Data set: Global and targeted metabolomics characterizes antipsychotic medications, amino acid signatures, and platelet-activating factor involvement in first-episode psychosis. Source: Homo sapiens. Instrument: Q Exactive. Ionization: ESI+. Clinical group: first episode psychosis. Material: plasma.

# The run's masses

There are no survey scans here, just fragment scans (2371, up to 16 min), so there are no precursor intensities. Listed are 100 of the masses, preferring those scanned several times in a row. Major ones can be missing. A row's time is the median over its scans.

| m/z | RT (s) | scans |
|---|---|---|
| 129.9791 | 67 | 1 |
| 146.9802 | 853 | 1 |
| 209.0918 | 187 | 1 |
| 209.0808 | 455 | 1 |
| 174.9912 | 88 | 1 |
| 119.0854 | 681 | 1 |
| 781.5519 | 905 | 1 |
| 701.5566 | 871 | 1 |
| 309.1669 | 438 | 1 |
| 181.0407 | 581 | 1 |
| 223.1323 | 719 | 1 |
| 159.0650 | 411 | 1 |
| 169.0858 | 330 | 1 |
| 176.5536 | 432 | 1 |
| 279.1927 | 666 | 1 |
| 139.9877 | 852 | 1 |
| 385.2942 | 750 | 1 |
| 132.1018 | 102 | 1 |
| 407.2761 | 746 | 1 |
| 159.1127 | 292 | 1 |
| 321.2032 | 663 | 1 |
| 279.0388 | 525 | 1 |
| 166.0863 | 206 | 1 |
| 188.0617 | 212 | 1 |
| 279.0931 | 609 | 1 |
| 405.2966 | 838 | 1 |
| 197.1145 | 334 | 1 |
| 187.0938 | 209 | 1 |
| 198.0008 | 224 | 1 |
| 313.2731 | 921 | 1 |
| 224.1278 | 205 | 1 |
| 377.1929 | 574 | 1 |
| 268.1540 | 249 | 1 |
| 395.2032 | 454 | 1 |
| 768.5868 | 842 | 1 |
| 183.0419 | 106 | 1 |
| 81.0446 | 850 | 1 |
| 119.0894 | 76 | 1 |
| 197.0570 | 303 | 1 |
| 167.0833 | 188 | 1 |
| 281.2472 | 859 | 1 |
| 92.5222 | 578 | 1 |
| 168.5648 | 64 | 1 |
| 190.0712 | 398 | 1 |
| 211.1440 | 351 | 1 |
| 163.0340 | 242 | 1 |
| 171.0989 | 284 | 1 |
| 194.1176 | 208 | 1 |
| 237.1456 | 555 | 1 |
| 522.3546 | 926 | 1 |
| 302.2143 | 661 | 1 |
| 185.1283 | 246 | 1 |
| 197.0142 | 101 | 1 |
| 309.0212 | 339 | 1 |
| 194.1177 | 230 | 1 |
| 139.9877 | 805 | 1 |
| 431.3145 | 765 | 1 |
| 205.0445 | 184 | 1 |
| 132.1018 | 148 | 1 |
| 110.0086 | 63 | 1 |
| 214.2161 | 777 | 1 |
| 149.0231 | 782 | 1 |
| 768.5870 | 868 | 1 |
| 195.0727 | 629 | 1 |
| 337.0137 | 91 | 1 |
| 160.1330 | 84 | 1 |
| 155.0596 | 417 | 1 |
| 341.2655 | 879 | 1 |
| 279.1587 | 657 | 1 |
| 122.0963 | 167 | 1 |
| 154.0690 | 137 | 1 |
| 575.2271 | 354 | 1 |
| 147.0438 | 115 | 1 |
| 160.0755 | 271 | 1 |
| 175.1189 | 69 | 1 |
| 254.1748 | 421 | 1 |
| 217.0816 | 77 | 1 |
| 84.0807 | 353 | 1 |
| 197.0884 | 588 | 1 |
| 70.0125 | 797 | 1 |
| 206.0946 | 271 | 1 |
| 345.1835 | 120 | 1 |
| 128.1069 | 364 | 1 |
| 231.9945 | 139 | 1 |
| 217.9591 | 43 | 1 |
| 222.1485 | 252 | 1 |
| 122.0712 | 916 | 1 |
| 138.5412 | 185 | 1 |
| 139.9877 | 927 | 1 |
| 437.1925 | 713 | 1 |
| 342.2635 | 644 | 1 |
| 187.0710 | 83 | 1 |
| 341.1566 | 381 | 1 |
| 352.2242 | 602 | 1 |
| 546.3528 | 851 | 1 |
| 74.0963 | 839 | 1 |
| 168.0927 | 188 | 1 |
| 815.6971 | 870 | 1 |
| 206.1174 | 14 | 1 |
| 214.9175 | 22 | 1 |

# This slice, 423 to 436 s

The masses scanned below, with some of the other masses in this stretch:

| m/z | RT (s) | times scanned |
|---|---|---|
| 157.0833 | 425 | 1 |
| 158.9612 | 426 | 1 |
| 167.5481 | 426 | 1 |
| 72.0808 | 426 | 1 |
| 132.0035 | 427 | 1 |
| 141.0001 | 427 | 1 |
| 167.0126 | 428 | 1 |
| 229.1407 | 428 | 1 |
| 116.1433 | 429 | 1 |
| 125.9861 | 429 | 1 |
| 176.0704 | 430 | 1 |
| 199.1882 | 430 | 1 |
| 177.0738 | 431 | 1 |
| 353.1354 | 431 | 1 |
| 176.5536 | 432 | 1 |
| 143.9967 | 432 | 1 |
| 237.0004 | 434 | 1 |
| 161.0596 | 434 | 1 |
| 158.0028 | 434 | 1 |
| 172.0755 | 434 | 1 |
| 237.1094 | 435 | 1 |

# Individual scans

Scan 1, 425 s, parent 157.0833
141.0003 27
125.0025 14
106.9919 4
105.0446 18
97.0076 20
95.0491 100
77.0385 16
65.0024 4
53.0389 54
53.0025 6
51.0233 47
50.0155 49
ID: Ion formula probably C6H14NaO3+. The call may need more than this one scan.

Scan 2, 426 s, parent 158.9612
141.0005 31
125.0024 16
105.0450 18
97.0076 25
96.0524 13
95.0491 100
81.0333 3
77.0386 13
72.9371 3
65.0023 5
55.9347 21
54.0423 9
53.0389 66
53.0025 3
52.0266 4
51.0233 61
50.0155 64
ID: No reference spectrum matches. Formula: undetermined.

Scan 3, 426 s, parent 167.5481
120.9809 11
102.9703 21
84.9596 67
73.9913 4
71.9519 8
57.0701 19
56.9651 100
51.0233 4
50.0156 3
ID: Reads as inorganic or metal-containing ion. Confidence 0.80.

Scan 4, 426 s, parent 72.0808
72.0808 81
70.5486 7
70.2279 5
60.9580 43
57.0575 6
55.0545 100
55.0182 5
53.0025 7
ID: The ion is C4H10N+. Confidence 1.00.
Peak formulas, by exact mass: m/z 55.0545 C4H7+ loss of NH3; m/z 72.0808 C4H10N+ precursor

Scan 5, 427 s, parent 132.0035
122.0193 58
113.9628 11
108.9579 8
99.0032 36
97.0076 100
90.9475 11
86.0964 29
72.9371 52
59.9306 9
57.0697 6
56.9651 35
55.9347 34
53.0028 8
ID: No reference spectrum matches. Formula: undetermined.

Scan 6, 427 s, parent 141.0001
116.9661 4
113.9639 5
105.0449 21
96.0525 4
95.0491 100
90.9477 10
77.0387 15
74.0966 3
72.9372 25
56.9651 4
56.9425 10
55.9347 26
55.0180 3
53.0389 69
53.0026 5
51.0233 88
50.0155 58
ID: The ion is C6H5O2S+. Confidence 1.00.
Peak formulas, by exact mass: m/z 50.0155 C4H2+•; m/z 51.0233 C4H3+ loss of C2H2O2S; m/z 53.0026 C3HO+ loss of C3H4OS; m/z 53.0389 C4H5+ loss of C2O2S; m/z 77.0387 C6H5+ loss of O2S

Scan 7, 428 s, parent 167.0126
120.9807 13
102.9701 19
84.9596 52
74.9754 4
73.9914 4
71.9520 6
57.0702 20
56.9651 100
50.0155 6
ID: Reads as inorganic or metal-containing ion. Confidence 0.80.

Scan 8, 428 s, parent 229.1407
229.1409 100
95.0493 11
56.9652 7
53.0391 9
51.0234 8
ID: Likely formula C10H22O4 ([M+Na]+, ion C10H22NaO4+). Another ion of the same compound would help confirm this. Confidence 0.72.
Peak formulas, by exact mass: m/z 51.0234 C4H3+; m/z 53.0391 C4H5+; m/z 95.0493 C6H7O+; m/z 229.1409 C10H22NaO4+ precursor

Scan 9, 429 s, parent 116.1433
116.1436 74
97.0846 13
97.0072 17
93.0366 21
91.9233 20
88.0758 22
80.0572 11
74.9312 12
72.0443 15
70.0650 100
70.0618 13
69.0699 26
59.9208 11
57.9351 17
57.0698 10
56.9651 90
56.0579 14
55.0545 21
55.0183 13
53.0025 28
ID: Ion formula probably C7H18N+.

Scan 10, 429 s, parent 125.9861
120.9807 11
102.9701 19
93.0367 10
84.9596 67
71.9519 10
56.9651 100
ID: Reads as inorganic or metal-containing ion. Confidence 0.80.

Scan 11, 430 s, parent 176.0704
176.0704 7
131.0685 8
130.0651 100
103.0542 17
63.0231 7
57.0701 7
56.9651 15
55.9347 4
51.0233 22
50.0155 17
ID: [M+H]+ of C10H9NO2; best candidate, uncertain: Indole-3-acetic acid, O=C(O)Cc1c[nH]c2ccccc12. Confidence 0.62.
Chance of each structure for C10H9NO2 [M+H]+: Indole-3-acetic acid, O=C(O)Cc1c[nH]c2ccccc12 62%; other 38%
Peak formulas, by exact mass: m/z 50.0155 C4H2+•; m/z 51.0233 C4H3+ loss of C6H7NO2; m/z 63.0231 C5H3+ loss of C5H7NO2; m/z 103.0542 C8H7+ loss of C2H3NO2; m/z 130.0651 C9H8N+ loss of CH2O2; m/z 176.0704 C10H10NO2+ precursor

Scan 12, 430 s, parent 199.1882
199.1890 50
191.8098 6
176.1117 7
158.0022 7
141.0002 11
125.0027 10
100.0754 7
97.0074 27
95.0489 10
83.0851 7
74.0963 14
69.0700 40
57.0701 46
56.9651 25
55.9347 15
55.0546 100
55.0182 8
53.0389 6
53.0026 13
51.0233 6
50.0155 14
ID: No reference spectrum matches. Formula: undetermined. Small ions: 74.0963 C4H12N+.

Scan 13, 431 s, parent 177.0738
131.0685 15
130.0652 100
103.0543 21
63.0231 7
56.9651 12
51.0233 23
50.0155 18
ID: Likely Indole-3-acetic acid, O=C(O)Cc1c[nH]c2ccccc12 (C10H9NO2, [M+H]+). What was isolated is the M+1 isotope of that ion. Confidence 0.74.

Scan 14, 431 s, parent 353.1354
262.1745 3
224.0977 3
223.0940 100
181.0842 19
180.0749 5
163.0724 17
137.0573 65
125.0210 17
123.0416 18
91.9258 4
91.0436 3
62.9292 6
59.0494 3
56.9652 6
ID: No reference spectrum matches. Formula candidates: C19H22NaO5+ 0.40.

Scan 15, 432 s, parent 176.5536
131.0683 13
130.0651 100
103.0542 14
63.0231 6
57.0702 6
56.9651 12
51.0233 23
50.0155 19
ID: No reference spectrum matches. Formula: undetermined.

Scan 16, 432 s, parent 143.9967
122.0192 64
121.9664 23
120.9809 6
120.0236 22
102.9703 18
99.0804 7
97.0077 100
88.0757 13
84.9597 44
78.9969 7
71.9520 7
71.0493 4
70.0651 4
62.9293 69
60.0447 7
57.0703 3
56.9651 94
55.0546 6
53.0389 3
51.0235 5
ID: Reads as inorganic or metal-containing ion. This scan alone may not settle the call. Confidence 0.78.

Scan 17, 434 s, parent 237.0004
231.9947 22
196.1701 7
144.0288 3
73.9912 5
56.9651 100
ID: Probably not a sample metabolite as such: calcium adduct ion, CaC8H9N2O2S+. Confidence 0.56.

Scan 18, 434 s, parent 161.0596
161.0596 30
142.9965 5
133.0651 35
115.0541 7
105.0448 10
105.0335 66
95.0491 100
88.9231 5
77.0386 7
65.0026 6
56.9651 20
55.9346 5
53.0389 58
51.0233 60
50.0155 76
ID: The ion is C10H9O2+. Confidence 1.00.
Peak formulas, by exact mass: m/z 50.0155 C4H2+•; m/z 51.0233 C4H3+ loss of C6H6O2; m/z 53.0389 C4H5+ loss of C6H4O2; m/z 65.0026 C4HO+ loss of C6H8O; m/z 77.0386 C6H5+ loss of C4H4O2; m/z 95.0491 C6H7O+ loss of C4H2O; m/z 105.0335 C7H5O+ loss of C3H4O; m/z 115.0541 C9H7+ loss of CH2O2; m/z 133.0651 C9H9O+ loss of CO; m/z 161.0596 C10H9O2+ precursor

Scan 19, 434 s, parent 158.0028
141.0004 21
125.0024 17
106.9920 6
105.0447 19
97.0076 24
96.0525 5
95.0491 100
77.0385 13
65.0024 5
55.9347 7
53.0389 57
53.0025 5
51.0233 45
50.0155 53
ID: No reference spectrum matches. Formula: undetermined.

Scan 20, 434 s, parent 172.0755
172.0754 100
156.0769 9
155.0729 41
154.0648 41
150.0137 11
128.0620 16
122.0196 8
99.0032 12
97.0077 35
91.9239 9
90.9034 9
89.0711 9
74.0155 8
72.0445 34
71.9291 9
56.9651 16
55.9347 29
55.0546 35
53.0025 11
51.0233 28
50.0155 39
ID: Ion formula probably C11H10NO+. Confidence 0.58.
Chance of each structure for C11H9NO [M+H]+: 4-Phenylpyridine N-oxide, [O-][n+]1ccc(-c2ccccc2)cc1 17%; 1-oxido-2-phenylpyridin-1-ium, [O-][n+]1ccccc1-c1ccccc1 7%; other 76%
Peak formulas, by exact mass: m/z 50.0155 C4H2+•; m/z 51.0233 C4H3+ loss of C7H7NO; m/z 53.0025 C3HO+ loss of C8H9N; m/z 72.0445 C3H6NO+ loss of C8H4; m/z 128.0620 C10H8+•; m/z 154.0648 C11H8N+ loss of H2O; m/z 155.0729 C11H9N+•; m/z 172.0754 C11H10NO+ precursor

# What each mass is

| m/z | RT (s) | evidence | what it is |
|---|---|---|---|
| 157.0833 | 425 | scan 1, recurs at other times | tentatively C6H14NaO3+ (perhaps background, or a peak's tail) |
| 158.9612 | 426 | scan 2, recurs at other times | unknown (perhaps background, or a peak's tail) |
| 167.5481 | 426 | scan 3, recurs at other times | probably an inorganic or metal-containing ion (perhaps background, or a peak's tail) |
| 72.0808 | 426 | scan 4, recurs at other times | C4H10N+ (perhaps background, or a peak's tail) |
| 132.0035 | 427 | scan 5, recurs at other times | unknown (perhaps background, or a peak's tail) |
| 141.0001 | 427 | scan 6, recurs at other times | C6H5O2S+ (perhaps background, or a peak's tail) |
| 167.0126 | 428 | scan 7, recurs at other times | probably an inorganic or metal-containing ion (perhaps background, or a peak's tail) |
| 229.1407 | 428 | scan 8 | probably C10H22O4 [M+Na]+ |
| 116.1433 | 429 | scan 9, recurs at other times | tentatively C7H18N+ (perhaps background, or a peak's tail) |
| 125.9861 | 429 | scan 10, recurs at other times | probably an inorganic or metal-containing ion (perhaps background, or a peak's tail) |
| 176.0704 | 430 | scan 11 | tentatively Indole-3-acetic acid, C10H9NO2 [M+H]+ |
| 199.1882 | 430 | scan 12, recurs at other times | unknown (perhaps background, or a peak's tail) |
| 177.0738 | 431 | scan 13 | perhaps an isotope peak of C10H10NO2+ |
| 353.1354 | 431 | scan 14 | unknown |
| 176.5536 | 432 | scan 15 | unknown |
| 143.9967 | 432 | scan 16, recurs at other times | probably an inorganic or metal-containing ion (perhaps background, or a peak's tail) |
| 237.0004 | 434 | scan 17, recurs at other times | probably a calcium adduct ion (perhaps background, or a peak's tail) |
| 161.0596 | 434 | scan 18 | C10H9O2+ |
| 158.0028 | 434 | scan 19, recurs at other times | unknown (perhaps background, or a peak's tail) |
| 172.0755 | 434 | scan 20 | tentatively C11H10NO+ |
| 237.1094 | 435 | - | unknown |